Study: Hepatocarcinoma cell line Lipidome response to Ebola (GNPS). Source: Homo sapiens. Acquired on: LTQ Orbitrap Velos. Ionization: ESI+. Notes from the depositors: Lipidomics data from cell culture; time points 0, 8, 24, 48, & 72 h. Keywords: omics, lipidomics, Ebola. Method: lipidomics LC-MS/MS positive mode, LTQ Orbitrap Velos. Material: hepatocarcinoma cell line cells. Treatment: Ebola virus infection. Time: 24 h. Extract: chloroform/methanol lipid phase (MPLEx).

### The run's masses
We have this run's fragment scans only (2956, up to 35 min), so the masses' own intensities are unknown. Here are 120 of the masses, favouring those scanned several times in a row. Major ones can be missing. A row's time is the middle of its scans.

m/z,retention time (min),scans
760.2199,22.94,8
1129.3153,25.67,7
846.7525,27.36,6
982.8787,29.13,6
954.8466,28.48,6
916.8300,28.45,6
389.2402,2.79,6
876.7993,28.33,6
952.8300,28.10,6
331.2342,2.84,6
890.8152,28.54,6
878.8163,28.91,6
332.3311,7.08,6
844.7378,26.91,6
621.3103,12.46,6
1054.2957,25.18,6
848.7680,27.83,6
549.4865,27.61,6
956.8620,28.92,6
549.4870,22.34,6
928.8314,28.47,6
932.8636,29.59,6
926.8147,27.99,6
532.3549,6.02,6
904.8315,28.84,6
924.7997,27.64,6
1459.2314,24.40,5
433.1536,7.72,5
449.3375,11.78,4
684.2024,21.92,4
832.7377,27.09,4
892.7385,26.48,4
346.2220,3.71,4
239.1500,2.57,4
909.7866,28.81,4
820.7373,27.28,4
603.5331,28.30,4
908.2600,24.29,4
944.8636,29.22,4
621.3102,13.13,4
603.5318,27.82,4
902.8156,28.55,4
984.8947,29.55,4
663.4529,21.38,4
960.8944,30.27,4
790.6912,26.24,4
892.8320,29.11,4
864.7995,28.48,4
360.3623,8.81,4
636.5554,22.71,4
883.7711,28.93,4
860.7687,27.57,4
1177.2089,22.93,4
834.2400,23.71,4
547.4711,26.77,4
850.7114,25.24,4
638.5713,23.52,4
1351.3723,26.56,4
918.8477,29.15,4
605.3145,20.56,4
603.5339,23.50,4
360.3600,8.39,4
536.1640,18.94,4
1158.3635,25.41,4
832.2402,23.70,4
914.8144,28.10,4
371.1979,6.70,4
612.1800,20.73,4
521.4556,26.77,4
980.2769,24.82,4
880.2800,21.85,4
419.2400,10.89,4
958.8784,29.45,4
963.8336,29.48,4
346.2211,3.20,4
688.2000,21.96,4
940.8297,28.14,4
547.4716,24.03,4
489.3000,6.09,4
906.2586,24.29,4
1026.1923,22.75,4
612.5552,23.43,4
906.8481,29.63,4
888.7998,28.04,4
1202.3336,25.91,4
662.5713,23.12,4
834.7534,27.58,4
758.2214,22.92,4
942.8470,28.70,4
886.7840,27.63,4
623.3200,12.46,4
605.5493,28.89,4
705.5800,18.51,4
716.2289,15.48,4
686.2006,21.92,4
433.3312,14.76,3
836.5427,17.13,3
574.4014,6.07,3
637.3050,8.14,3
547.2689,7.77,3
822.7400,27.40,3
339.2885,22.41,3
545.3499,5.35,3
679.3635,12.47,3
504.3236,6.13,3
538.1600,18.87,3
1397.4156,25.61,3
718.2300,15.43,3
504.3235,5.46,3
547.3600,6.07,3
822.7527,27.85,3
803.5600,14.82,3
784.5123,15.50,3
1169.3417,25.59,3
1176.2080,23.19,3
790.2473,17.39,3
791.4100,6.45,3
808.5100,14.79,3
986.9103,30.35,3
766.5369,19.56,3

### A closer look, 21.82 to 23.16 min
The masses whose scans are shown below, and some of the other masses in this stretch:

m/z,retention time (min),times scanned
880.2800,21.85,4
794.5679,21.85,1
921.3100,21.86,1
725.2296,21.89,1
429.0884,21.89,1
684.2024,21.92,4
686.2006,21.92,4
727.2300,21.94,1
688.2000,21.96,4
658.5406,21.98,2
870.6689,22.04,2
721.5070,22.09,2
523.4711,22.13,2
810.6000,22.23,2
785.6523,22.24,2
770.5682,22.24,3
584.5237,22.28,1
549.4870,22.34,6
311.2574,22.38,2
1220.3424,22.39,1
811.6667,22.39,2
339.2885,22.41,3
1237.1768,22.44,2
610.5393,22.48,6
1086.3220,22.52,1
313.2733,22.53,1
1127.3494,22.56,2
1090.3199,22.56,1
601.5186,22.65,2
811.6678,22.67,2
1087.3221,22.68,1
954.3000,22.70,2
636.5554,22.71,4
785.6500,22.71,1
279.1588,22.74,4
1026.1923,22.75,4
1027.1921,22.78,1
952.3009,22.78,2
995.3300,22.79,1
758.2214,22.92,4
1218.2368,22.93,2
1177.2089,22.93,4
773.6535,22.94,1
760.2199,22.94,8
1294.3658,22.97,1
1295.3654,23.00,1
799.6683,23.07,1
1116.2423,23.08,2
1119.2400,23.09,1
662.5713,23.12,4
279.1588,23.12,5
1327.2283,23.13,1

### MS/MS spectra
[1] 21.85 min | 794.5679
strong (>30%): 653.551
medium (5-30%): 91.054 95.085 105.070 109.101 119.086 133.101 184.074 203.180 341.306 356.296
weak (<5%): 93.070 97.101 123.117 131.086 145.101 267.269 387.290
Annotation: Ion formula C45H81NO8P+; adduct and structure open.
Assigned peaks:
91.054 C7H7+
93.070 C7H9+
95.085 C7H11+
105.070 C8H9+
109.101 C8H13+
119.086 C9H11+
131.086 C10H11+
133.101 C10H13+
184.074 C5H15NO4P+
203.180 C15H23+
267.269 C18H35O+
341.306 C21H41O3+
356.296 C24H38NO+
387.290 C25H39O3+
653.551 C43H73O4+

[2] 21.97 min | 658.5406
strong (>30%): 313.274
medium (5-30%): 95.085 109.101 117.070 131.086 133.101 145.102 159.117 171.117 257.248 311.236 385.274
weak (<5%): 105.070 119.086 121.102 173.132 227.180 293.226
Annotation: DG 16:0_22:6, C41H68O5, [M+NH4]+ (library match).
Assigned peaks:
95.085 C7H11+
105.070 C8H9+
109.101 C8H13+
117.070 C9H9+
119.086 C9H11+
121.102 C9H13+
131.086 C10H11+
133.101 C10H13+
145.102 C11H13+
159.117 C12H15+
171.117 C13H15+
173.132 C13H17+
227.180 C17H23+
257.248 C16H33O2+
293.226 C22H29+
311.236 C22H31O+
313.274 C19H37O3+
385.274 C25H37O3+

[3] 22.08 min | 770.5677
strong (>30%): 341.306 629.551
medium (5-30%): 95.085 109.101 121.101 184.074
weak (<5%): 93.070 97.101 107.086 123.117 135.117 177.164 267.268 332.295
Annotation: Ion formula C43H81NO8P+; adduct and structure open.
Assigned peaks:
93.070 C7H9+
95.085 C7H11+
107.086 C8H11+
109.101 C8H13+
121.101 C9H13+
135.117 C10H15+
184.074 C5H15NO4P+
267.268 C18H35O+
332.295 C22H38NO+
341.306 C21H41O3+
629.551 C41H73O4+

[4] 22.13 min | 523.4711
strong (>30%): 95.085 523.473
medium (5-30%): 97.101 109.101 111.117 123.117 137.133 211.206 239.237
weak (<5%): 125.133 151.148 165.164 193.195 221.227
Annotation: Ion formula C33H63O4+; adduct and structure open.
Assigned peaks:
95.085 C7H11+
97.101 C7H13+
109.101 C8H13+
111.117 C8H15+
123.117 C9H15+
125.133 C9H17+
137.133 C10H17+
151.148 C11H19+
193.195 C14H25+
211.206 C14H27O+
221.227 C16H29+
239.237 C16H31O+
523.473 precursor

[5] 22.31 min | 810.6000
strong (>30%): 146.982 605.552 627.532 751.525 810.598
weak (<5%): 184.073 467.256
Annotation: Tentative composition C44H86NNaO8P+. A better scan would help confirm this.
Assigned peaks:
146.982 C2H5NaO4P+
605.552 C39H73O4+
627.532 C39H72NaO4+
751.525 C41H77NaO8P+ loss of C3H9N
810.598 precursor

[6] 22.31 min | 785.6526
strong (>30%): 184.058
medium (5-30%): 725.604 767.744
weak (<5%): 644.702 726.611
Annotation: Ion formula C45H90N2O6P+; adduct and structure open. A better scan would help confirm this. Some main peaks are unassigned, so the spectrum may be mixed.

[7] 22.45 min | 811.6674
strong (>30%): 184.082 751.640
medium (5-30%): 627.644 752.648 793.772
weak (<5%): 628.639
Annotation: Tentative composition C47H92N2O6P+. A better scan would help confirm this.

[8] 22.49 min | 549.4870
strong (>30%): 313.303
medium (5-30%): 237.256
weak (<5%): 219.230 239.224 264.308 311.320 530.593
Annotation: Ion formula C35H65O4+; adduct and structure open. A better scan would help confirm this. Some main peaks are unassigned, so the spectrum may be mixed.

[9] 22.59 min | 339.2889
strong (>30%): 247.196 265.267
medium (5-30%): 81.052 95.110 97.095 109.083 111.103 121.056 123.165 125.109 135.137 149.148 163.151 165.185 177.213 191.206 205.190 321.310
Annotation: Ion formula C21H39O3+; adduct and structure open. A better scan would help confirm this. Some main peaks are unassigned, so the spectrum may be mixed.

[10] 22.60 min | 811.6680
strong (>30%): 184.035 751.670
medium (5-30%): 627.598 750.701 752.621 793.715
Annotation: Tentative composition C47H92N2O6P+. A better scan would help confirm this.

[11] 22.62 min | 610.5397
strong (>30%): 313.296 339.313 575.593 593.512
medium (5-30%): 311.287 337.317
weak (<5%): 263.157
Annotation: Ion formula C37H72NO5+; adduct and structure open. A better scan would help confirm this.

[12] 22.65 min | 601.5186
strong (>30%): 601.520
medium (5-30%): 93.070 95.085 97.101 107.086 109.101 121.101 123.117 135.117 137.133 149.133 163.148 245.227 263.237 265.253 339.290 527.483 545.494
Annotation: Tentative composition C39H69O4+.
Assigned peaks:
93.070 C7H9+
95.085 C7H11+
97.101 C7H13+
107.086 C8H11+
109.101 C8H13+
121.101 C9H13+
123.117 C9H15+
135.117 C10H15+
137.133 C10H17+
149.133 C11H17+
163.148 C12H19+
245.227 C18H29+
263.237 C18H31O+
265.253 C18H33O+
339.290 C21H39O3+
527.483 C36H63O2+ loss of C3H6O2
545.494 C36H65O3+ loss of C3H4O
601.520 precursor

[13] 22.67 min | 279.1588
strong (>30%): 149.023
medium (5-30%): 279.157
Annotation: Ion C16H23O4+, likely [M+H]+ of C16H22O4; structure open.
Assigned peaks:
149.023 C8H5O3+
279.157 precursor
Structure candidates for C16H22O4 [M+H]+, most likely first:
Dibutyl phthalate, CCCCOC(=O)c1ccccc1C(=O)OCCCC 0.23
Diisobutyl phthalate, CC(C)COC(=O)c1ccccc1C(=O)OCC(C)C 0.09
Octyl hydrogen phthalate, CCCCCCCCOC(=O)c1ccccc1C(=O)O 0.06
not listed 0.62

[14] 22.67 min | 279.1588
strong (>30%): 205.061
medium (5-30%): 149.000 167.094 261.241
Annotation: Tentative composition C16H23O4+. A better scan would help confirm this. Some main peaks are unassigned, so the spectrum may be mixed.

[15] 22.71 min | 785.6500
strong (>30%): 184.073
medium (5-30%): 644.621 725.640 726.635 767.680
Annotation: SM 40:2;O2, C45H89N2O6P, [M+H]+; sphingomyelin by its class-specific fragments.
Assigned peaks:
184.073 C5H15NO4P+

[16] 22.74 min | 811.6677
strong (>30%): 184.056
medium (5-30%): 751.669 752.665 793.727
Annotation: Ion formula C47H92N2O6P+; adduct and structure open. A better scan would help confirm this. Some main peaks are unassigned, so the spectrum may be mixed.

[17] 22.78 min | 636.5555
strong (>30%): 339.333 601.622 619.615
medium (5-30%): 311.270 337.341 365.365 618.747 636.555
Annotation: Reads as inorganic or metal-containing ion.

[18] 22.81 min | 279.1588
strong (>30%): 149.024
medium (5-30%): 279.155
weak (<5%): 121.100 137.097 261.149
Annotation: [M+H]+ of C16H22O4; a weak lead is Dibutyl phthalate, CCCCOC(=O)c1ccccc1C(=O)OCCCC or something close to it. Likely class: Benzene and substituted derivatives.
Assigned peaks:
149.024 C8H5O3+

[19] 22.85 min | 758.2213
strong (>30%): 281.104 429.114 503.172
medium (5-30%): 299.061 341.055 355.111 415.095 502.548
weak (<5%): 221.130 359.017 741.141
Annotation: Reads as siloxane background ion. A better scan would help confirm this.

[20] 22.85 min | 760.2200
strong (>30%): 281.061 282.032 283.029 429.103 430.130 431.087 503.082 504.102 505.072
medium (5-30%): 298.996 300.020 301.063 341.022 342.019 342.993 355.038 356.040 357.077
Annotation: Reads as siloxane background ion. A better scan would help confirm this.

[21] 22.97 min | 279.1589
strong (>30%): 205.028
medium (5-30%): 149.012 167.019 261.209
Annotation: Ion formula C16H23O4+; adduct and structure open. A better scan would help confirm this. Some main peaks are unassigned, so the spectrum may be mixed.

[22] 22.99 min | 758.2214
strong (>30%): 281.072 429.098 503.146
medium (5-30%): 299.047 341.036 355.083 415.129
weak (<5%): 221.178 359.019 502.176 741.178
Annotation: Reads as siloxane background ion. A better scan would help confirm this.

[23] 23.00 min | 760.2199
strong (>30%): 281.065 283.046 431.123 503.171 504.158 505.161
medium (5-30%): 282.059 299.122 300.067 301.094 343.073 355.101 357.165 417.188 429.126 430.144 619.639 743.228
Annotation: Reads as siloxane background ion. A better scan would help confirm this.

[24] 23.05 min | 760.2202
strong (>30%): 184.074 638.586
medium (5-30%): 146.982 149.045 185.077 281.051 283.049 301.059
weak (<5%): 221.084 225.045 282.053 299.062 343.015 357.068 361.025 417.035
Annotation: Reads as siloxane background ion. A better scan would help confirm this.

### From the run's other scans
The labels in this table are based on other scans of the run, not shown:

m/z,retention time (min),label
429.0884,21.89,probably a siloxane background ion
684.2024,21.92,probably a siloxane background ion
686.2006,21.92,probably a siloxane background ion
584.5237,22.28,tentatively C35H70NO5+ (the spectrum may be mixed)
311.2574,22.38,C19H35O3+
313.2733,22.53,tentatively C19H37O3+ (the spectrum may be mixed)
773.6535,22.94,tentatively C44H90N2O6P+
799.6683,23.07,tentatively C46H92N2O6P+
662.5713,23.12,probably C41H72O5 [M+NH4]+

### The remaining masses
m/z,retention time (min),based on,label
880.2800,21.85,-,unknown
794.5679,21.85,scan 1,C45H81NO8P+
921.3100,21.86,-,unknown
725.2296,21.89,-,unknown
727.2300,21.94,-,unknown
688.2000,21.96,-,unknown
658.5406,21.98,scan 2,"putatively DG 16:0_22:6, C41H68O5 [M+NH4]+"
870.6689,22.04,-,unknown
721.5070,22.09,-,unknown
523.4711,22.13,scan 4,C33H63O4+
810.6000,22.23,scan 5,tentatively C44H86NNaO8P+
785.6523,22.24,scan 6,probably C45H90N2O6P+ (the spectrum may be mixed)
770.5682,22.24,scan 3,C43H81NO8P+
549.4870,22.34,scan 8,probably C35H65O4+ (the spectrum may be mixed)
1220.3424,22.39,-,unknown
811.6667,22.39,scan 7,tentatively C47H92N2O6P+
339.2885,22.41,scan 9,probably C21H39O3+ (the spectrum may be mixed)
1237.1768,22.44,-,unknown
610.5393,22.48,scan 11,probably C37H72NO5+
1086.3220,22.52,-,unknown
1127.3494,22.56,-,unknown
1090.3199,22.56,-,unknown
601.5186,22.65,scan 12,tentatively C39H69O4+
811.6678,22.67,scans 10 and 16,tentatively C47H92N2O6P+
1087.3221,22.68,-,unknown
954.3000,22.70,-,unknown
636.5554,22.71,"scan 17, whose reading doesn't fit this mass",unknown
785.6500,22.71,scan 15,"SM 40:2;O2, C45H89N2O6P [M+H]+"
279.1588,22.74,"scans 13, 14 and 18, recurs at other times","tentatively Dibutyl phthalate or an isomer, C16H22O4 [M+H]+, usually a lab contaminant (perhaps background, or a peak's tail)"
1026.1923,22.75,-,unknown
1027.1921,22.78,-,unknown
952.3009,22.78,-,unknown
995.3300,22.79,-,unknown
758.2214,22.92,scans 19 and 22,probably a siloxane background ion
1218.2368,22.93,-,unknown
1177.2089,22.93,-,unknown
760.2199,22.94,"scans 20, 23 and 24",probably a siloxane background ion
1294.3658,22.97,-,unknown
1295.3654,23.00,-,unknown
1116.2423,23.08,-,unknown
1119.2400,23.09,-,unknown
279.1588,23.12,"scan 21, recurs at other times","probably C16H23O4+ (the spectrum may be mixed) (perhaps background, or a peak's tail)"
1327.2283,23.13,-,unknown